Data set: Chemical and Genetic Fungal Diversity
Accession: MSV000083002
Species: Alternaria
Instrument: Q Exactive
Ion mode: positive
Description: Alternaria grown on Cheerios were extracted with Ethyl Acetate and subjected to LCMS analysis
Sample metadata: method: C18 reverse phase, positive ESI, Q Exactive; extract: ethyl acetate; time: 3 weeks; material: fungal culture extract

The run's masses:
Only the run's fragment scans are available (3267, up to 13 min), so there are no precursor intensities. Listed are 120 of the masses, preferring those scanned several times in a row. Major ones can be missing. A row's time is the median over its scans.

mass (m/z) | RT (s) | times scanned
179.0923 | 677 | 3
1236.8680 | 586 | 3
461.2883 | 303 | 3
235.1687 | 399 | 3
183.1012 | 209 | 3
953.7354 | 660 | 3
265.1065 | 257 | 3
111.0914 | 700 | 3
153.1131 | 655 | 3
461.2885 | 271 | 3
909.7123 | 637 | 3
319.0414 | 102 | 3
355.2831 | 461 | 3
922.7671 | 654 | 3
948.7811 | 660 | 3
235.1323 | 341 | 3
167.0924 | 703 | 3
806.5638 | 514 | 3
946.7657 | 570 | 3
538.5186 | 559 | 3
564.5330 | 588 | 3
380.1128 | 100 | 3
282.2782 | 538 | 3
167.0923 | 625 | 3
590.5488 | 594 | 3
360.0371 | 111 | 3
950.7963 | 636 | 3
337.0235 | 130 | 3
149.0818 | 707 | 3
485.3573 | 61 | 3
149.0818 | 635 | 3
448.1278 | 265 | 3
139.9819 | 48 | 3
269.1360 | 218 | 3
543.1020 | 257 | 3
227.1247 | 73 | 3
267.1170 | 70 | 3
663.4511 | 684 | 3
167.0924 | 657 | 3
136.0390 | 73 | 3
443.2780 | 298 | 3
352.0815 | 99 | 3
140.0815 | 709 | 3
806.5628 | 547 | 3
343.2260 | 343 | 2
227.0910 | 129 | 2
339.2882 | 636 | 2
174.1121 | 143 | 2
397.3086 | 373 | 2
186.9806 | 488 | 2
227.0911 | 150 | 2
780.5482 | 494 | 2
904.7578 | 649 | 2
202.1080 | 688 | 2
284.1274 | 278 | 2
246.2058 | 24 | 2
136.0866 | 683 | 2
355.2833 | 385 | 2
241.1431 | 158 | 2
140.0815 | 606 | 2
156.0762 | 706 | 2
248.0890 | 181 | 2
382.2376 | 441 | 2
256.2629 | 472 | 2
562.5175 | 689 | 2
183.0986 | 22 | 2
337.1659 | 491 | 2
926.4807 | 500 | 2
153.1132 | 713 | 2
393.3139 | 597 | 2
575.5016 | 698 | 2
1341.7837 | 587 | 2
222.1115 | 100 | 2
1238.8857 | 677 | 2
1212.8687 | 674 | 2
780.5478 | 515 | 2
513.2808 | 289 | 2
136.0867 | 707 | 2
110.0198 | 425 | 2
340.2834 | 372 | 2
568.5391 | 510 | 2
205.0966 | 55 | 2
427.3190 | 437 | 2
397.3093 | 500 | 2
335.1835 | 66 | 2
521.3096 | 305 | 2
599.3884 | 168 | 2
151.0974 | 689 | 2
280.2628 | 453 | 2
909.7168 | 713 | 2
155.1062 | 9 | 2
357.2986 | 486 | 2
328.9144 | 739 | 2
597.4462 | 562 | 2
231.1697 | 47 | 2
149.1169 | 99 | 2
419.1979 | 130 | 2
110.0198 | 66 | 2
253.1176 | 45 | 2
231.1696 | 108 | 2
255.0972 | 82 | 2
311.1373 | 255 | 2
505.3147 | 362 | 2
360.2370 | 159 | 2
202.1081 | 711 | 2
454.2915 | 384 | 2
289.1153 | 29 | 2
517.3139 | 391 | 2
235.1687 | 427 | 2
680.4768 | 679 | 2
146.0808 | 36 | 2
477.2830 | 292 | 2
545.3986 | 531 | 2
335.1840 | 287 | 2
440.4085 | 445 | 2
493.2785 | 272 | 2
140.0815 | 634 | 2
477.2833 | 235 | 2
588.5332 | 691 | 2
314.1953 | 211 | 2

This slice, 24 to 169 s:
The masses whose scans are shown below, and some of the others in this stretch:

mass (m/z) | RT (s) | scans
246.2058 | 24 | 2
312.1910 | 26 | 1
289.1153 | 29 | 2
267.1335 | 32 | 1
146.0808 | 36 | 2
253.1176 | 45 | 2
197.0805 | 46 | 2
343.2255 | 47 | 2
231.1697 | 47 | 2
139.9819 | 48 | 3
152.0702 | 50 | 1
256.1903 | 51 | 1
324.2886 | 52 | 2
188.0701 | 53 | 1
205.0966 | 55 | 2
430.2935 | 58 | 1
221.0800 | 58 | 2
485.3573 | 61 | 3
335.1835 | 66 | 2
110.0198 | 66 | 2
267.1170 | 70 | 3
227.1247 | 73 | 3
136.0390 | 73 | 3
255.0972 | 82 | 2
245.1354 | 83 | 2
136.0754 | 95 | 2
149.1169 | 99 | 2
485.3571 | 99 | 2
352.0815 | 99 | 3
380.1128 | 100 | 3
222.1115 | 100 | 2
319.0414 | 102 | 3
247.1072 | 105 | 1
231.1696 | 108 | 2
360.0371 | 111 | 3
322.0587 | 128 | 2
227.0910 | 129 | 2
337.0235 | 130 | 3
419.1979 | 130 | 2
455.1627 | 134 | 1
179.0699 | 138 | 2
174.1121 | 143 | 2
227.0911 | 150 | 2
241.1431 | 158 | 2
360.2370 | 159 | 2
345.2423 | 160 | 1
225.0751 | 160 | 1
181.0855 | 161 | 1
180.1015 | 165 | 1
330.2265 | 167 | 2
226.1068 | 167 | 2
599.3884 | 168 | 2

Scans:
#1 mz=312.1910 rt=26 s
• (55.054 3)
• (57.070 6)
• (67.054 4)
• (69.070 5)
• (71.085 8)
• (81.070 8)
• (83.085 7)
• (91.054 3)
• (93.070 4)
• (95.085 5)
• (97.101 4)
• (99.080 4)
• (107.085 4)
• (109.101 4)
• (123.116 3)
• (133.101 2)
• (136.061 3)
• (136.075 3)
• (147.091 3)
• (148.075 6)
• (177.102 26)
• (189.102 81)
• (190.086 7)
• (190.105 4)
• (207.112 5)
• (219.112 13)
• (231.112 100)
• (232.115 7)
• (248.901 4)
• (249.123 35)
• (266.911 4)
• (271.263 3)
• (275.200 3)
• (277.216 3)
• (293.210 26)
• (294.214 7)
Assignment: Likely formula C15H22N2O4 ([M+NH4]+, ion C15H26N3O4+). Likely class: Benzene and substituted derivatives.
Fragment ions: 57.070: C4H9+; 67.054: C5H7+; 69.070: C5H9+; 71.085: C5H11+; 81.070: C6H9+; 83.085: C6H11+; 93.070: C7H9+; 95.085: C7H11+; 109.101: C8H13+; 148.075: C9H10NO+; 177.102: C10H13N2O+; 207.112: C11H15N2O2+; 219.112: C12H15N2O2+; 231.112: C13H15N2O2+; 249.123: C13H17N2O3+
Chance of each structure for C15H22N2O4 [M+NH4]+: 12% CCOC(c1ccc(NC(C)=O)cc1)C(CO)NC(C)=O (in silico); 88% none of these

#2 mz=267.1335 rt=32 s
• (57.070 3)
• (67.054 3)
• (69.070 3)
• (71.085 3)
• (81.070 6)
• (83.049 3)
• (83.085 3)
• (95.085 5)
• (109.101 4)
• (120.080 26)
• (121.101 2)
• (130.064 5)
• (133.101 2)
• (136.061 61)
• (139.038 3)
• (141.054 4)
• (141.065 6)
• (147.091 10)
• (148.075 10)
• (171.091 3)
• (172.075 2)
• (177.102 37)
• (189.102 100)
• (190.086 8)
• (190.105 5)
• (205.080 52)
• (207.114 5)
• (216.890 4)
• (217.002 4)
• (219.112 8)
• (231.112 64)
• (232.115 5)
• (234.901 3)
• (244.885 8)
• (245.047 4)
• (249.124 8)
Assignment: Likely formula C13H18N2O4 ([M+H]+, ion C13H19N2O4+). Likely class: Benzene and substituted derivatives.
Fragment ions: 81.070: C6H9+; 95.085: C7H11+; 120.080: C8H10N+; 130.064: C9H8N+; 141.065: C6H9N2O2+; 147.091: C9H11N2+; 148.075: C9H10NO+; 177.102: C10H13N2O+ (C3H6O3 lost); 189.102: C11H13N2O+ (C2H6O3 lost); 190.086: C11H12NO2+ (C2H7NO2 lost); 219.112: C12H15N2O2+ (CH4O2 lost); 231.112: C13H15N2O2+ (2 H2O lost)
Chance of each structure for C13H18N2O4 [M+H]+: 18% CC(=O)Nc1ccc(C(O)C(CO)NC(C)=O)cc1 (in silico); 82% none of these

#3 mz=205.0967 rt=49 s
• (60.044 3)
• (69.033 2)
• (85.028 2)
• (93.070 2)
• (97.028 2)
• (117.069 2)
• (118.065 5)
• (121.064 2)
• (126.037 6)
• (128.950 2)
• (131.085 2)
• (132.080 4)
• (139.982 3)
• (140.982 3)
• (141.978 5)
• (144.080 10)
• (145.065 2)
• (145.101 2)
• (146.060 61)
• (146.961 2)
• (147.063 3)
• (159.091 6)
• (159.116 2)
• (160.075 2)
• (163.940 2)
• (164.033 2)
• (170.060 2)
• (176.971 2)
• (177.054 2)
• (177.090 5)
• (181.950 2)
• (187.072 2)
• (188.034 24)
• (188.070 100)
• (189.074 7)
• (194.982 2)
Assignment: Level 3: C11H12N2O2 | [M+H]+ | Tryptophan or isomer | NC(Cc1c[nH]c2ccccc12)C(=O)O The spectrum does not separate it from O=C(O)CNCc1c[nH]c2ccccc12. Belongs to Organoheterocyclic compounds > Indoles and derivatives.
Fragment ions: 118.065: C8H8N+ (C3H5NO2 lost); 132.080: C9H10N+ (C2H3NO2 lost); 144.080: C10H10N+ (CH3NO2 lost); 146.060: C9H8NO+ (C2H5NO lost); 159.091: C10H11N2+ (CH2O2 lost); 160.075: C10H10NO+ (CH3NO lost); 170.060: C11H8NO+ (H2O + NH3 lost); 188.070: C11H10NO2+ (NH3 lost)

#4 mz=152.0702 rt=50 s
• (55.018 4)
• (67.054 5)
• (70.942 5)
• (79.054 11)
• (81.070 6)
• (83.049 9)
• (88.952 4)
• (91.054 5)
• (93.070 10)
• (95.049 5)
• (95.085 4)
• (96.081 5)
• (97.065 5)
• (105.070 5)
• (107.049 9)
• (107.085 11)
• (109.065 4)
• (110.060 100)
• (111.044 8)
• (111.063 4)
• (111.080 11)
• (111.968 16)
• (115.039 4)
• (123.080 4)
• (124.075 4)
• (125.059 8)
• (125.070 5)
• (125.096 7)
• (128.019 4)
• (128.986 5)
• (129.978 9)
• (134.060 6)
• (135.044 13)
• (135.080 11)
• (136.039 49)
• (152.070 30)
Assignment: Composition C8H10NO2+; not identified further.
Fragment ions: 67.054: C5H7+ (C3H3NO2 lost); 79.054: C6H7+ (C2H3NO2 lost); 81.070: C6H9+ (C2HNO2 lost); 83.049: C5H7O+ (C3H3NO lost); 91.054: C7H7+ (CH3NO2 lost); 93.070: C7H9+ (CHNO2 lost); 95.049: C6H7O+ (C2H3NO lost); 96.081: C6H10N+ (C2O2 lost); 97.065: C6H9O+ (C2HNO lost); 107.049: C7H7O+ (CH3NO lost); 110.060: C6H8NO+ (C2H2O lost); 111.044: C6H7O2+ (C2H3N lost); 124.075: C7H10NO+ (CO lost); 125.059: C7H9O2+ (HCN lost); 134.060: C8H8NO+ (H2O lost); 135.044: C8H7O2+ (NH3 lost); 136.039: C7H6NO2+ (CH4 lost); 152.070: precursor

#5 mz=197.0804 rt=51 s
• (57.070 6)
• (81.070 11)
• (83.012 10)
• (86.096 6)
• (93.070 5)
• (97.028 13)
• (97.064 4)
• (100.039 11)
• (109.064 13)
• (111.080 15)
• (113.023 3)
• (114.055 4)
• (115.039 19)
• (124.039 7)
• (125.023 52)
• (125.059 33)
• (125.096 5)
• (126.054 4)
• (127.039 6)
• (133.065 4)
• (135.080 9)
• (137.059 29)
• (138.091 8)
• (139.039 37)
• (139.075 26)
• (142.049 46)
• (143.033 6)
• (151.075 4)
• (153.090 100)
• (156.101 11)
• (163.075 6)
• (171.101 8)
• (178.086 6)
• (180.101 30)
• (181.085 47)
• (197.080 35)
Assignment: Composition C10H13O4+; not identified further.
Fragment ions: 57.070: C4H9+; 81.070: C6H9+; 83.012: C4H3O2+; 93.070: C7H9+; 97.028: C5H5O2+; 97.064: C6H9O+; 109.064: C7H9O+ (C3H4O3 lost); 111.080: C7H11O+ (C3H2O3 lost); 115.039: C5H7O3+ (C5H6O lost); 125.023: C6H5O3+ (C4H8O lost); 125.059: C7H9O2+ (C3H4O2 lost); 125.096: C8H13O+ (C2O3 lost); 127.039: C6H7O3+ (C4H6O lost); 135.080: C9H11O+ (CH2O3 lost); 137.059: C8H9O2+ (C2H4O2 lost); 139.039: C7H7O3+ (C3H6O lost); 139.075: C8H11O2+ (C2H2O2 lost); 143.033: C6H7O4+ (C4H6 lost); 151.075: C9H11O2+ (CH2O2 lost); 153.090: C9H13O2+ (CO2 lost); 197.080: precursor

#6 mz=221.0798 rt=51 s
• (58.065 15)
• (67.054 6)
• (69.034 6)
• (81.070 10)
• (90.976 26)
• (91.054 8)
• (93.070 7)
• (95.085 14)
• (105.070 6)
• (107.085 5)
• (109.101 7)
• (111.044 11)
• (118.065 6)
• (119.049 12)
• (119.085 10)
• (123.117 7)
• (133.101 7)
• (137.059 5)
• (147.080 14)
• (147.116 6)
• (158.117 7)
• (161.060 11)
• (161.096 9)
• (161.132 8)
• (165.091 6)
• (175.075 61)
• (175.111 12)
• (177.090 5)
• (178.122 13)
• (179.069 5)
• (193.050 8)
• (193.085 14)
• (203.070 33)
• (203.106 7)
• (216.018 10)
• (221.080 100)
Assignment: Composition C12H13O4+; not identified further.
Fragment ions: 67.054: C5H7+; 69.034: C4H5O+; 81.070: C6H9+; 91.054: C7H7+; 93.070: C7H9+; 105.070: C8H9+; 107.085: C8H11+; 111.044: C6H7O2+; 119.049: C8H7O+; 119.085: C9H11+; 133.101: C10H13+ (C2O4 lost); 137.059: C8H9O2+ (C4H4O2 lost); 147.080: C10H11O+ (C2H2O3 lost); 161.060: C10H9O2+ (C2H4O2 lost); 165.091: C10H13O2+ (C2O2 lost); 175.075: C11H11O2+ (CH2O2 lost); 177.090: C11H13O2+ (CO2 lost); 179.069: C10H11O3+ (C2H2O lost); 193.050: C10H9O4+ (C2H4 lost); 193.085: C11H13O3+ (CO lost); 203.070: C12H11O3+ (H2O lost); 221.080: precursor

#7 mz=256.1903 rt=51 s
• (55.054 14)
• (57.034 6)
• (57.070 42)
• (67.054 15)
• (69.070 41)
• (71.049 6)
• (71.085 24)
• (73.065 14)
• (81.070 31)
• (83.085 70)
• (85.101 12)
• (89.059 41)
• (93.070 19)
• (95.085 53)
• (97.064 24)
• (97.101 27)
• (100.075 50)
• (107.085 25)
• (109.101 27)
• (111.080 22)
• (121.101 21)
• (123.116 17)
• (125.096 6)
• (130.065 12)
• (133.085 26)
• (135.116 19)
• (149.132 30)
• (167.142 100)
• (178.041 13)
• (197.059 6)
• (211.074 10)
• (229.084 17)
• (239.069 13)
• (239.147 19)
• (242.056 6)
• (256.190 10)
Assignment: Composition C14H26NO3+; not identified further.
Fragment ions: 55.054: C4H7+; 57.034: C3H5O+; 57.070: C4H9+; 67.054: C5H7+; 69.070: C5H9+; 71.049: C4H7O+; 71.085: C5H11+; 73.065: C4H9O+; 81.070: C6H9+; 83.085: C6H11+; 85.101: C6H13+; 93.070: C7H9+; 95.085: C7H11+; 97.064: C6H9O+; 97.101: C7H13+; 100.075: C5H10NO+; 107.085: C8H11+; 109.101: C8H13+; 111.080: C7H11O+; 123.116: C9H15+; 125.096: C8H13O+; 130.065: C9H8N+; 135.116: C10H15+; 149.132: C11H17+; 167.142: C11H19O+ (C3H7NO2 lost); 256.190: precursor

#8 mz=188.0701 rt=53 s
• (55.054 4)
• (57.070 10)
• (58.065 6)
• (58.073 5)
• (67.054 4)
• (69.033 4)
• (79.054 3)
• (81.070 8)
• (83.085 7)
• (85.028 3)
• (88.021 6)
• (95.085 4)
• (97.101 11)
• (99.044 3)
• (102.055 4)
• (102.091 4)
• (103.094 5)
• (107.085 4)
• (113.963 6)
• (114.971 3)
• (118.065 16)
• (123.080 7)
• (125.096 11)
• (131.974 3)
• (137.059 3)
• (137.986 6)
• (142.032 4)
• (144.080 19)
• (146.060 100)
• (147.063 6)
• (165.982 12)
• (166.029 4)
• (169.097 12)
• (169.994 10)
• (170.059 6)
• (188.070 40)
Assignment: Elutes with scan 3, and the two masses fit one molecule, C11H12N2O2, as [M+H]+ there and [M+H-NH3]+ here. So this ion is probably C11H10NO2+.
Fragment ions: 67.054: C5H7+; 118.065: C8H8N+ (C3H2O2 lost); 144.080: C10H10N+ (CO2 lost); 146.060: C9H8NO+ (C2H2O lost); 170.059: C11H8NO+ (H2O lost); 188.070: precursor

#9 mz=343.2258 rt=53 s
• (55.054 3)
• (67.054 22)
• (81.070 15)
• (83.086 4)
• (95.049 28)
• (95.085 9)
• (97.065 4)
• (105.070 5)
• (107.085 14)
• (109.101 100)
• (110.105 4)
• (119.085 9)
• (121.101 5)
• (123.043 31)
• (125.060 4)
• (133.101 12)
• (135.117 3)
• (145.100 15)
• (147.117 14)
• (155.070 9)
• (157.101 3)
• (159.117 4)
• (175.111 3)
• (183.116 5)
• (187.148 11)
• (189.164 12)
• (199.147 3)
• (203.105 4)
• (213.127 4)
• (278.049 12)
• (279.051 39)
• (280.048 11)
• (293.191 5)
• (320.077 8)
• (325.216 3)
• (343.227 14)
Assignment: Composition C22H31O3+; not identified further. Likely class: Prenol lipids.
Fragment ions: 67.054: C5H7+; 81.070: C6H9+; 95.049: C6H7O+; 95.085: C7H11+; 97.065: C6H9O+; 105.070: C8H9+; 107.085: C8H11+; 109.101: C8H13+; 119.085: C9H11+; 123.043: C7H7O2+; 125.060: C7H9O2+; 133.101: C10H13+; 145.100: C11H13+; 147.117: C11H15+; 155.070: C8H11O3+; 159.117: C12H15+; 183.116: C14H15+; 187.148: C14H19+; 189.164: C14H21+; 343.227: precursor

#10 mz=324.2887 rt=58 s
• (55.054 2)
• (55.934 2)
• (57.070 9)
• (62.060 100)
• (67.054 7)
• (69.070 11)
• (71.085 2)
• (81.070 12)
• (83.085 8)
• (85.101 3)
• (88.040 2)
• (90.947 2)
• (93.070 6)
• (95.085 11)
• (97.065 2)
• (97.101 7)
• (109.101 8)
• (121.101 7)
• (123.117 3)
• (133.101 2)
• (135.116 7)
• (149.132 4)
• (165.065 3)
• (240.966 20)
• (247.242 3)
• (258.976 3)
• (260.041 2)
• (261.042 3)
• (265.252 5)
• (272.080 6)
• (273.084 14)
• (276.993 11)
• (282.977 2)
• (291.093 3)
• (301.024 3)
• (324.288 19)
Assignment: N-acylethanolamine; NAE 18:2; C20H37NO2; [M+H]+.
Fragment ions: 57.070: C4H9+; 62.060: C2H8NO+; 67.054: C5H7+; 69.070: C5H9+; 81.070: C6H9+; 83.085: C6H11+; 93.070: C7H9+; 95.085: C7H11+; 97.101: C7H13+; 109.101: C8H13+; 135.116: C10H15+; 265.252: C18H33O+ (C2H5NO lost); 324.288: precursor

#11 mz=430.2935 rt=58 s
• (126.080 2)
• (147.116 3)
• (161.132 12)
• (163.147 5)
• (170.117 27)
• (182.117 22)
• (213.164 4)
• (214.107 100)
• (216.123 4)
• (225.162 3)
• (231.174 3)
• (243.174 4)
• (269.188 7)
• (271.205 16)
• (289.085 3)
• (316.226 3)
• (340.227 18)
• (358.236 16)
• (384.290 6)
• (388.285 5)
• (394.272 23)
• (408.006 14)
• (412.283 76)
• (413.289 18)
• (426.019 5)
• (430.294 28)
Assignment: [M+H]+ of C26H39NO4; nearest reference C1=CC2CC(C)CC(C)C2C(C(=O)c2c(O)c(C(C)CC)n(C)c2O)C1C1(C)OC1C, or a close isomer.
Fragment ions: 147.116: C11H15+; 161.132: C12H17+; 163.147: C12H19+; 170.117: C9H16NO2+; 182.117: C10H16NO2+; 214.107: C10H16NO4+; 231.174: C16H23O+; 243.174: C17H23O+; 316.226: C20H30NO2+; 340.227: C22H30NO2+ (C4H10O2 lost); 358.236: C22H32NO3+ (C4H8O lost); 384.290: C25H38NO2+ (CH2O2 lost); 388.285: C24H38NO3+ (C2H2O lost); 394.272: C26H36NO2+ (2 H2O lost); 412.283: C26H38NO3+ (H2O lost); 430.294: precursor

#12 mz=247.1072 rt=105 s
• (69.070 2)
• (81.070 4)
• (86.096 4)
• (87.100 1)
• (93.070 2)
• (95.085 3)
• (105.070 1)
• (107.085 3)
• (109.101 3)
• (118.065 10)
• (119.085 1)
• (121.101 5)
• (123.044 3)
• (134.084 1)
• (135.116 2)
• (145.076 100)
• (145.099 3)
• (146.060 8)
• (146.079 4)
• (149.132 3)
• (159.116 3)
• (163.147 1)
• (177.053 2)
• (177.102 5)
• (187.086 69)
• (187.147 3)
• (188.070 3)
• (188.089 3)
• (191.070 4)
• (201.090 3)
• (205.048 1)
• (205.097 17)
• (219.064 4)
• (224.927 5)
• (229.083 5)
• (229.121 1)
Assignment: Likely formula C13H14N2O3 ([M+H]+, ion C13H15N2O3+).
Fragment ions: 81.070: C6H9+; 118.065: C8H8N+; 145.076: C9H9N2+; 146.060: C9H8NO+; 177.102: C10H13N2O+ (C3H2O2 lost); 187.086: C11H11N2O+ (C2H4O2 lost); 205.097: C11H13N2O2+ (C2H2O lost)

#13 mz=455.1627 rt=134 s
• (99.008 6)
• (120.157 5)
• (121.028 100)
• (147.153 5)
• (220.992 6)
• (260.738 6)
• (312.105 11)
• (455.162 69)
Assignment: Low-mass fragments fit 99.008 C4H3O3+. Candidate ion formulas, none certain: C18H28N2NaO10+ 0.37.

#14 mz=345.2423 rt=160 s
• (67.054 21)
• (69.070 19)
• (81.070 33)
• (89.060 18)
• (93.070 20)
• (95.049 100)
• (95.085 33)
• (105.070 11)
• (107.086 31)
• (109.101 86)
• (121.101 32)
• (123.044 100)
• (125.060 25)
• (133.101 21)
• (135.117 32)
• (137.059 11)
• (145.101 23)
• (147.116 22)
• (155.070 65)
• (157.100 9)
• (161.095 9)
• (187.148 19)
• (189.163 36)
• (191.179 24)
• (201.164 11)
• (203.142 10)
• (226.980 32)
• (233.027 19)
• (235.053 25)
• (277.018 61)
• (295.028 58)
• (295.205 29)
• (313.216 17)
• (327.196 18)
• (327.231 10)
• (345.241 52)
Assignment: Composition C22H33O3+; not identified further. Likely class: Prenol lipids.
Fragment ions: 67.054: C5H7+; 69.070: C5H9+; 81.070: C6H9+; 93.070: C7H9+; 95.049: C6H7O+; 95.085: C7H11+; 105.070: C8H9+; 107.086: C8H11+; 109.101: C8H13+; 123.044: C7H7O2+; 125.060: C7H9O2+; 133.101: C10H13+; 135.117: C10H15+; 137.059: C8H9O2+; 145.101: C11H13+; 147.116: C11H15+; 155.070: C8H11O3+; 157.100: C12H13+; 161.095: C11H13O+; 187.148: C14H19+; 189.163: C14H21+; 191.179: C14H23+; 201.164: C15H21+; 203.142: C14H19O+; 295.205: C21H27O+; 313.216: C21H29O2+ (CH4O lost); 327.231: C22H31O2+ (H2O lost); 345.241: precursor
Chance of each structure for C22H32O3 [M+H]+: 8% Tricycloalternarene 5b, COC1CCC2=C(CC3C(C(C)=CCC=C(C)C)CCC3(C)O2)C1=O; 6% Tricycloalternarene 5a, COC1CCC(=O)C2=C1OC1(C)CCC(C(C)=CCC=C(C)C)C1C2; 86% none of these

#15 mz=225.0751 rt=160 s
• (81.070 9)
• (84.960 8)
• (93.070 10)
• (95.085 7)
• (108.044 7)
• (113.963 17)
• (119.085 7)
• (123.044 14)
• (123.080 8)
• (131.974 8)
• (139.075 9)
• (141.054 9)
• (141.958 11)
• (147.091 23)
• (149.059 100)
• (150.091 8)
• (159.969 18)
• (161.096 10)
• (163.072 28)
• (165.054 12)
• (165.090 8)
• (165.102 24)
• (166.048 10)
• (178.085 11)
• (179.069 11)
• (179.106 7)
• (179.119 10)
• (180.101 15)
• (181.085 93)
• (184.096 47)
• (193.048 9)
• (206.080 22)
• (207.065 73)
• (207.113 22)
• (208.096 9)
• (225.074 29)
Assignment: Composition C11H13O5+; not identified further.
Fragment ions: 81.070: C6H9+; 93.070: C7H9+; 95.085: C7H11+; 119.085: C9H11+; 123.044: C7H7O2+; 123.080: C8H11O+; 139.075: C8H11O2+ (C3H2O3 lost); 141.054: C7H9O3+ (C4H4O2 lost); 149.059: C9H9O2+ (C2H4O3 lost); 165.054: C9H9O3+ (C2H4O2 lost); 181.085: C10H13O3+ (CO2 lost); 193.048: C10H9O4+ (CH4O lost); 207.065: C11H11O4+ (H2O lost); 225.074: precursor
Chance of each structure for C11H12O5 [M+H]+: 10% Clearanol B, C=C1c2oc(=O)cc(OC)c2C(O)OC1C; 4% 3-(hydroxymethyl)-5,6-dimethoxy-3H-2-benzofuran-1-one, COc1cc2c(cc1OC)C(CO)OC2=O; 86% none of these

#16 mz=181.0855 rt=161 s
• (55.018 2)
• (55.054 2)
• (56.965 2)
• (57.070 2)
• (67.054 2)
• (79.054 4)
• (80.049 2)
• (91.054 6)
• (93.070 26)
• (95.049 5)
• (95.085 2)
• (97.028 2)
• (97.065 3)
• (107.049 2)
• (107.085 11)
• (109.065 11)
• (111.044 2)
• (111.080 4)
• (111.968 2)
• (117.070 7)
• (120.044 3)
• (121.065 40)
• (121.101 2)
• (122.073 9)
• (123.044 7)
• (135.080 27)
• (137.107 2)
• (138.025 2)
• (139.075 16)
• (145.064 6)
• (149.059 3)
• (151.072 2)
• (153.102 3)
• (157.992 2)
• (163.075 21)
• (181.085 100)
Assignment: Composition C10H13O3+; not identified further.
Fragment ions: 55.018: C3H3O+; 55.054: C4H7+; 57.070: C4H9+; 67.054: C5H7+; 79.054: C6H7+; 91.054: C7H7+ (C3H6O3 lost); 93.070: C7H9+ (C3H4O3 lost); 95.049: C6H7O+ (C4H6O2 lost); 95.085: C7H11+ (C3H2O3 lost); 97.028: C5H5O2+ (C5H8O lost); 97.065: C6H9O+ (C4H4O2 lost); 107.049: C7H7O+ (C3H6O2 lost); 107.085: C8H11+ (C2H2O3 lost); 109.065: C7H9O+ (C3H4O2 lost); 111.044: C6H7O2+ (C4H6O lost); 111.080: C7H11O+ (C3H2O2 lost); 117.070: C9H9+ (CH2O2 + H2O lost); 121.065: C8H9O+ (C2H4O2 lost); 122.073: C8H10O+•; 123.044: C7H7O2+ (C3H6O lost); 135.080: C9H11O+ (CH2O2 lost); 139.075: C8H11O2+ (C2H2O lost); 145.064: C10H9O+ (2 H2O lost); 149.059: C9H9O2+ (CH4O lost); 163.075: C10H11O2+ (H2O lost); 181.085: precursor

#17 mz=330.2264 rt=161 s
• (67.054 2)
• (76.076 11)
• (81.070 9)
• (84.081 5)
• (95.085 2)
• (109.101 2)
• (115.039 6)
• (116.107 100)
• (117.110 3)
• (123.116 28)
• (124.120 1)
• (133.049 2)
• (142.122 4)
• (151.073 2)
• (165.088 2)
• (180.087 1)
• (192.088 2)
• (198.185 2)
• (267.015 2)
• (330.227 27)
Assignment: Likely formula C17H31NO5 ([M+H]+, ion C17H32NO5+). Likely class: Fatty Acyls.
Fragment ions: 76.076: C3H10NO+; 81.070: C6H9+; 84.081: C5H10N+; 115.039: C5H7O3+; 116.107: C6H14NO+; 123.116: C9H15+; 142.122: C8H16NO+; 330.227: precursor
Chance of each structure for C17H31NO5 [M+H]+: 9% COCCN1C(C)(C)CC(OC(=O)CCCC(=O)O)CC1(C)C (in silico); 6% COCCN1C(C)(C)CC(OC(=O)CCC(=O)OC)CC1(C)C (in silico); 85% none of these

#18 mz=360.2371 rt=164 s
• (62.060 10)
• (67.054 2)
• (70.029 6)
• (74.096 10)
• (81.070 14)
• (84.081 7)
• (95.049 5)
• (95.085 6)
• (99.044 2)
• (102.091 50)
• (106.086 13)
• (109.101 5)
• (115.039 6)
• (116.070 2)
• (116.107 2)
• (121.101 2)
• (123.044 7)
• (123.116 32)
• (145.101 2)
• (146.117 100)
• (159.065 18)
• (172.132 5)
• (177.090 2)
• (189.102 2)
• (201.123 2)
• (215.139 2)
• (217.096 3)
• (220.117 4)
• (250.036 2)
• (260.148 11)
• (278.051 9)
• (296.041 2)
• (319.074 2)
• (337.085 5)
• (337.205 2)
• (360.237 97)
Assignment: Likely formula C18H33NO6 ([M+H]+, ion C18H34NO6+).
Fragment ions: 62.060: C2H8NO+; 70.029: C3H4NO+; 74.096: C4H12N+; 81.070: C6H9+; 84.081: C5H10N+; 95.049: C6H7O+; 95.085: C7H11+; 102.091: C5H12NO+; 106.086: C4H12NO2+; 109.101: C8H13+; 115.039: C5H7O3+; 123.044: C7H7O2+; 123.116: C9H15+; 146.117: C7H16NO2+; 159.065: C7H11O4+; 172.132: C9H18NO2+; 220.117: C9H18NO5+; 260.148: C12H22NO5+; 360.237: precursor
Chance of each structure for C18H33NO6 [M+H]+: 4% COC(=O)CCC(=O)OC1CC(C)(C)N(OCC(C)(C)O)C(C)(C)C1; 3% CC(C)(O)CON1C(C)(C)CC(OC(=O)CCCC(=O)O)CC1(C)C; 3% CC1(C)CC(O)CC(C)(C)N1CCOCCOC(=O)CCCC(=O)O (in silico); 90% none of these

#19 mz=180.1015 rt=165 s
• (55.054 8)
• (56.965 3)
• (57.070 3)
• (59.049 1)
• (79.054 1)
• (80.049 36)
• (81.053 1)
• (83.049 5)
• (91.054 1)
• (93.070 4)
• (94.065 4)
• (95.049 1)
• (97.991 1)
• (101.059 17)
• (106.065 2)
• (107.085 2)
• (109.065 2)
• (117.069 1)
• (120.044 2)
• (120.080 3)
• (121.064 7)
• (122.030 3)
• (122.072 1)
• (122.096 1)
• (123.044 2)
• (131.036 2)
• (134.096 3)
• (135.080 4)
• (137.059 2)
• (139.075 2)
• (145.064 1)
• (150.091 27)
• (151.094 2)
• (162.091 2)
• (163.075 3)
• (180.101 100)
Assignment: Composition C10H14NO2+; not identified further.
Fragment ions: 55.054: C4H7+; 57.070: C4H9+; 59.049: C3H7O+; 80.049: C5H6N+; 83.049: C5H7O+ (C5H7NO lost); 93.070: C7H9+ (C3H5NO2 lost); 94.065: C6H8N+ (C4H6O2 lost); 95.049: C6H7O+ (C4H7NO lost); 101.059: C5H9O2+ (C5H5N lost); 106.065: C7H8N+ (C3H6O2 lost); 107.085: C8H11+ (C2H3NO2 lost); 109.065: C7H9O+ (C3H5NO lost); 120.044: C7H6NO+ (C3H8O lost); 120.080: C8H10N+ (C2H4O2 lost); 121.064: C8H9O+ (C2H5NO lost); 123.044: C7H7O2+ (C3H7N lost); 134.096: C9H12N+ (CH2O2 lost); 135.080: C9H11O+ (CH3NO lost); 137.059: C8H9O2+ (C2H5N lost); 139.075: C8H11O2+ (C2H3N lost); 150.091: C9H12NO+ (CH2O lost); 162.091: C10H12NO+ (H2O lost); 163.075: C10H11O2+ (NH3 lost); 180.101: precursor

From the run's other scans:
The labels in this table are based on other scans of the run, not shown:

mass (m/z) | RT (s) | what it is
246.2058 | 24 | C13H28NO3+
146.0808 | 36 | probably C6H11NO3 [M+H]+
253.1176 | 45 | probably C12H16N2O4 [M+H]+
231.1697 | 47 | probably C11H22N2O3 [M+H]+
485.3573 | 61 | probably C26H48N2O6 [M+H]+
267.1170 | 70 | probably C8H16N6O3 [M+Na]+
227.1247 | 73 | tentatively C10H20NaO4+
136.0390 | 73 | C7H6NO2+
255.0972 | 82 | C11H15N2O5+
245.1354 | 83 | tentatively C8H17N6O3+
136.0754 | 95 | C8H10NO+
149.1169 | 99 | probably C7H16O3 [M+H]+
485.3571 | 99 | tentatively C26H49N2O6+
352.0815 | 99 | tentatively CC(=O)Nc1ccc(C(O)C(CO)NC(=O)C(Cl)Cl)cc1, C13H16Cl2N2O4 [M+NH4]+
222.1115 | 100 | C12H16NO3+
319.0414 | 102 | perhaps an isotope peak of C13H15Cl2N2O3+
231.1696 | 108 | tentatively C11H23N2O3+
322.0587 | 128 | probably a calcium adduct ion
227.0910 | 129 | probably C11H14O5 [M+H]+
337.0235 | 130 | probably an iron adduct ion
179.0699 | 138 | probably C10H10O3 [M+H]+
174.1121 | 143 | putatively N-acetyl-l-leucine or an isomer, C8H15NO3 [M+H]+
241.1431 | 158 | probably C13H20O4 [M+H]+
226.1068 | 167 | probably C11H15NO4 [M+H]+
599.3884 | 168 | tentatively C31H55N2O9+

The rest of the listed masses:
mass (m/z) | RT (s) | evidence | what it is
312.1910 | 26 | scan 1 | probably C15H22N2O4 [M+NH4]+
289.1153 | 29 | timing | probably [M+Na]+ of the molecule that gives 267.1335 (C13H18N2O4)
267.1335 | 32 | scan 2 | probably C13H18N2O4 [M+H]+
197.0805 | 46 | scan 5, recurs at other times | C10H13O4+ (perhaps background, or a peak's tail)
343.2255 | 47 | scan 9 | C22H31O3+
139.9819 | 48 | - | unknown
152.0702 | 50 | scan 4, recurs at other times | C8H10NO2+ (perhaps background, or a peak's tail)
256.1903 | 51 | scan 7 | C14H26NO3+
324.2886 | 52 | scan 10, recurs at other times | NAE 18:2, C20H37NO2 [M+H]+ (perhaps background, or a peak's tail)
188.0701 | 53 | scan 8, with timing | probably [M+H-NH3]+ of the molecule that gives 205.0966 (tentatively Tryptophan or an isomer)
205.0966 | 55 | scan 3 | tentatively Tryptophan or an isomer, C11H12N2O2 [M+H]+
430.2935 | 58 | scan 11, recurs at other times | tentatively CCC(C)c1c(O)c(C(=O)C2C3C(C)CC(C)CC3C=CC2C2(C)OC2C)c(O)n1C or an isomer, C26H39NO4 [M+H]+ (perhaps background, or a peak's tail)
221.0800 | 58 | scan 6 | C12H13O4+
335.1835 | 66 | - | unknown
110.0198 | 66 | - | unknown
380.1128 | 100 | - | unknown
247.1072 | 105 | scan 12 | probably C13H14N2O3 [M+H]+
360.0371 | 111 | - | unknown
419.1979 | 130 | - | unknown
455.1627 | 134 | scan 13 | unknown
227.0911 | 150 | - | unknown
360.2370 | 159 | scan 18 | probably C18H33NO6 [M+H]+
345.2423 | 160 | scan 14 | C22H33O3+
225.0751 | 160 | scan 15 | C11H13O5+
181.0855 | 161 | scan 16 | C10H13O3+
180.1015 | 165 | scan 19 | C10H14NO2+
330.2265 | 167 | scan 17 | probably C17H31NO5 [M+H]+

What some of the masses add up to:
- At 32 s, 2 masses probably come from one molecule, C13H18N2O4: 267.1335 [M+H]+ and 289.1153 [M+Na]+.
- At 55 s, 2 masses probably come from one molecule, tentatively Tryptophan or an isomer (C11H12N2O2): 205.0966 [M+H]+ and 188.0701 [M+H-NH3]+.